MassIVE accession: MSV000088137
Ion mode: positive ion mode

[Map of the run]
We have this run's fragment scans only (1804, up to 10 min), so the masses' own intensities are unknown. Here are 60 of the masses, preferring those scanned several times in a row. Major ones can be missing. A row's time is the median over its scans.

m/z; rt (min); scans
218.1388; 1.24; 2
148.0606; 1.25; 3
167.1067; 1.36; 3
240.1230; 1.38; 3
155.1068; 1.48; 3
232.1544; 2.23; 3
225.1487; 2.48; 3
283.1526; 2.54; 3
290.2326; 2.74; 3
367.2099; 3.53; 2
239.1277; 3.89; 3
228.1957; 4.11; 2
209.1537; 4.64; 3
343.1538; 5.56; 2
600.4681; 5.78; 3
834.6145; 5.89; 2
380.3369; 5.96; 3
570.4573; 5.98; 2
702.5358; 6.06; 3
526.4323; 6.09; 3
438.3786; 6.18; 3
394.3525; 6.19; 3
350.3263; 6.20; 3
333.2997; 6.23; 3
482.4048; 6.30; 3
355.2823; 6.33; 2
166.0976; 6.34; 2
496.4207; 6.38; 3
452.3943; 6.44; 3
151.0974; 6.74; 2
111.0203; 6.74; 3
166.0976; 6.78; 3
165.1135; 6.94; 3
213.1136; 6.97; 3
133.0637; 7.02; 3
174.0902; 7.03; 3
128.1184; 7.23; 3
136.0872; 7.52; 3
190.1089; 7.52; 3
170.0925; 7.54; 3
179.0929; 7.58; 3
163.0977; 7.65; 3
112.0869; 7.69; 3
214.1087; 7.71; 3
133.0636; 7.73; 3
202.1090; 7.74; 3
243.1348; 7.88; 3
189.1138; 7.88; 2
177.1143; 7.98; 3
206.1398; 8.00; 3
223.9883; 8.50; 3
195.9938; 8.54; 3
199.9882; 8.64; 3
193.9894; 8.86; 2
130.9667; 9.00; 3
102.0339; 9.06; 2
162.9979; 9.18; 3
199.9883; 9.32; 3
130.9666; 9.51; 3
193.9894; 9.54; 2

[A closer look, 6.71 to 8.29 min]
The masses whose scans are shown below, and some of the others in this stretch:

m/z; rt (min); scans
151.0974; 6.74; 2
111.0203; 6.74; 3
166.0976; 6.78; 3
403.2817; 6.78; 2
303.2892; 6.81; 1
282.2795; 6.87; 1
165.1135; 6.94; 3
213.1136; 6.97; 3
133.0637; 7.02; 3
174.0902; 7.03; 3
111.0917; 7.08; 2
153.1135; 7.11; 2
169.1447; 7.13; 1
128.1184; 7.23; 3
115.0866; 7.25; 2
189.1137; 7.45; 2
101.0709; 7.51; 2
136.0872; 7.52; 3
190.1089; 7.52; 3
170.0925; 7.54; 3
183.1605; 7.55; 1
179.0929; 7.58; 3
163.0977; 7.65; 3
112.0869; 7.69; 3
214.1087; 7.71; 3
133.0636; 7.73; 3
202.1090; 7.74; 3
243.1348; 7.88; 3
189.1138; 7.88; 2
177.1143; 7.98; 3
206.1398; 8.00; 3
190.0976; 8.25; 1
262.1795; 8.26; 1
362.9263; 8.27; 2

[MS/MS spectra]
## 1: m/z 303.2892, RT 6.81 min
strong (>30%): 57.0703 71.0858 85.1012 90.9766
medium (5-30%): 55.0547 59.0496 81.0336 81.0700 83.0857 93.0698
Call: Ion C18H39O3+, likely [M+H]+ of C18H38O3; structure open.
Assigned peaks: 55.0547 = C4H7+ | 57.0703 = C4H9+ | 59.0496 = C3H7O+ | 71.0858 = C5H11+ | 81.0700 = C6H9+ | 83.0857 = C6H11+ | 85.1012 = C6H13+ | 93.0698 = C7H9+

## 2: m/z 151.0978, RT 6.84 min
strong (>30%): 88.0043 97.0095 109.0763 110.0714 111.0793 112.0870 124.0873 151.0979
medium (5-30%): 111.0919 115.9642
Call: Ion formula C7H11N4+; adduct and structure open.
Assigned peaks: 109.0763 = C6H9N2+ loss of CH2N2 | 110.0714 = C5H8N3+ loss of C2H3N | 111.0919 = C6H11N2+ loss of CN2 | 112.0870 = C5H10N3+ loss of C2HN | 124.0873 = C6H10N3+ loss of HCN | 151.0979 = C7H11N4+ (precursor)

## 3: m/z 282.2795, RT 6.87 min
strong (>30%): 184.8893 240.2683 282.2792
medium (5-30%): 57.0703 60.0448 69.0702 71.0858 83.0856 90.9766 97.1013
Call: Ion formula C18H36NO+; adduct and structure open.
Assigned peaks: 57.0703 = C4H9+ | 60.0448 = C2H6NO+ | 69.0702 = C5H9+ | 71.0858 = C5H11+ | 83.0856 = C6H11+ | 97.1013 = C7H13+ | 240.2683 = C16H34N+ loss of C2H2O | 282.2792 = C18H36NO+ (precursor)

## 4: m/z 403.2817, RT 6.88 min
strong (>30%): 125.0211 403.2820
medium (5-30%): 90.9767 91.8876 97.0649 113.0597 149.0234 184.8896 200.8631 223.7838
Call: Best ion formula, uncertain: C23H40NaO4+. This scan alone may not settle the call.

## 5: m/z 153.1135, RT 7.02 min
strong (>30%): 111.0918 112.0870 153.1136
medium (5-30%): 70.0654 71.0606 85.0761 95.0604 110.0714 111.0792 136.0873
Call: Ion formula C7H13N4+; adduct and structure open.
Assigned peaks: 70.0654 = C4H8N+ loss of C3H5N3 | 71.0606 = C3H7N2+ loss of C4H6N2 | 85.0761 = C4H9N2+ loss of C3H4N2 | 95.0604 = C5H7N2+ loss of C2H6N2 | 110.0714 = C5H8N3+ loss of C2H5N | 111.0918 = C6H11N2+ loss of CH2N2 | 112.0870 = C5H10N3+ loss of C2H3N | 136.0873 = C7H10N3+ loss of NH3 | 153.1136 = C7H13N4+ (precursor)

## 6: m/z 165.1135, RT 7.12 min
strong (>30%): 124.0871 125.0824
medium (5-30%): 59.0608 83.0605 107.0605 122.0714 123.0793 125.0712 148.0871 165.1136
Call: Ion formula C8H13N4+; adduct and structure open.
Assigned peaks: 59.0608 = C2H7N2+ | 83.0605 = C4H7N2+ loss of C4H6N2 | 107.0605 = C6H7N2+ loss of C2H6N2 | 122.0714 = C6H8N3+ loss of C2H5N | 124.0871 = C6H10N3+ loss of C2H3N | 125.0824 = C5H9N4+ loss of C3H4 | 148.0871 = C8H10N3+ loss of NH3 | 165.1136 = C8H13N4+ (precursor)

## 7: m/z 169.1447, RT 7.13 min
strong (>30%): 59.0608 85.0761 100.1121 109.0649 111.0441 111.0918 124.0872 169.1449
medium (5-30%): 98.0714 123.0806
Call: Ion formula C8H17N4+; adduct and structure open.
Assigned peaks: 59.0608 = C2H7N2+ | 85.0761 = C4H9N2+ loss of C4H8N2 | 98.0714 = C4H8N3+ loss of C4H9N | 100.1121 = C6H14N+ loss of C2H3N3 | 111.0918 = C6H11N2+ loss of C2H6N2 | 124.0872 = C6H10N3+ loss of C2H7N | 169.1449 = C8H17N4+ (precursor)

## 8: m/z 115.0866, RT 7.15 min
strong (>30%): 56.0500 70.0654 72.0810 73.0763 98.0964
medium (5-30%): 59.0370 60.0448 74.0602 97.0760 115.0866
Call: Ion C5H11N2O+, likely [M+H]+ of C5H10N2O; structure open.
Assigned peaks: 56.0500 = C3H6N+ loss of C2H5NO | 60.0448 = C2H6NO+ loss of C3H5N | 70.0654 = C4H8N+ loss of CH3NO | 72.0810 = C4H10N+ loss of HNCO | 73.0763 = C3H9N2+ loss of C2H2O | 74.0602 = C3H8NO+ loss of C2H3N | 97.0760 = C5H9N2+ loss of H2O | 115.0866 = C5H11N2O+ (precursor)

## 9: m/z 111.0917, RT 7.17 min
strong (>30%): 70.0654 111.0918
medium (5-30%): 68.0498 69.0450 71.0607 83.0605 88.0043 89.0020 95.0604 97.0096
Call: Ion formula C6H11N2+; adduct and structure open.
Assigned peaks: 68.0498 = C4H6N+ loss of C2H5N | 69.0450 = C3H5N2+ loss of C3H6 | 70.0654 = C4H8N+ loss of C2H3N | 71.0607 = C3H7N2+ loss of C3H4 | 83.0605 = C4H7N2+ loss of C2H4 | 95.0604 = C5H7N2+ loss of CH4 | 111.0918 = C6H11N2+ (precursor)

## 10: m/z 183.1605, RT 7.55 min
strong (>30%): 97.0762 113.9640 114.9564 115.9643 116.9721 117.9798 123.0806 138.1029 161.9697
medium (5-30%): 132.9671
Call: Ion formula C9H19N4+; adduct and structure open. Another ion of the same compound would help confirm this. Some main peaks are unassigned, so the spectrum may be mixed.

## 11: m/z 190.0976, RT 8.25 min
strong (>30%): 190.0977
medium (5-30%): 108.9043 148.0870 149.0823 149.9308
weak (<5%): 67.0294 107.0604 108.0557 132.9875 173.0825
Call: Reads as inorganic or metal-containing ion. This scan alone may not settle the call.

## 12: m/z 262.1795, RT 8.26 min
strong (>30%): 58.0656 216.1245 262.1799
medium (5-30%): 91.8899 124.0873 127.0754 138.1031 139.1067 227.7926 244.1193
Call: Best ion formula, uncertain: C16H24NO2+. This scan alone may not settle the call.

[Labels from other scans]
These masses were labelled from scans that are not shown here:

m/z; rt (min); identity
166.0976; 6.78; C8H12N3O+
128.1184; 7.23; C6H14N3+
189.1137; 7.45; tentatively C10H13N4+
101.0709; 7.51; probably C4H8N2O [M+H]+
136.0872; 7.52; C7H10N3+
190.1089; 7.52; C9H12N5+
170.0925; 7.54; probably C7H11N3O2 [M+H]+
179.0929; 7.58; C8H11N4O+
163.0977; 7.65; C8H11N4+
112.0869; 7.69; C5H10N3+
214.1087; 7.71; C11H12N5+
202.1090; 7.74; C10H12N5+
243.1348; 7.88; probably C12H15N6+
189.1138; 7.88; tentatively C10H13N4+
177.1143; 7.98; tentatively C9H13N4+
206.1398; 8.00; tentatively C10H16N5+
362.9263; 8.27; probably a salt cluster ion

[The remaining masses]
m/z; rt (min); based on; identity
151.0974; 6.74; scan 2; C7H11N4+
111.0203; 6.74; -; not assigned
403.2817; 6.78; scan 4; tentatively C23H40NaO4+
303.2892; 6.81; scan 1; probably C18H38O3 [M+H]+
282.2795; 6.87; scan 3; C18H36NO+
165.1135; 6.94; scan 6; C8H13N4+
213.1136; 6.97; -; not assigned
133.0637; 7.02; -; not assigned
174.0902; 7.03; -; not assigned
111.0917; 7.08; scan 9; C6H11N2+
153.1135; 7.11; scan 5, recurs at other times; C7H13N4+ (perhaps background, or a peak's tail)
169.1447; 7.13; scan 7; C8H17N4+
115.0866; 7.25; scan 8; probably C5H10N2O [M+H]+
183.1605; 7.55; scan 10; probably C9H19N4+ (the spectrum may be mixed)
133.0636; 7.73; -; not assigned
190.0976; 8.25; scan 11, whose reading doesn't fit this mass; not assigned
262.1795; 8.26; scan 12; tentatively C16H24NO2+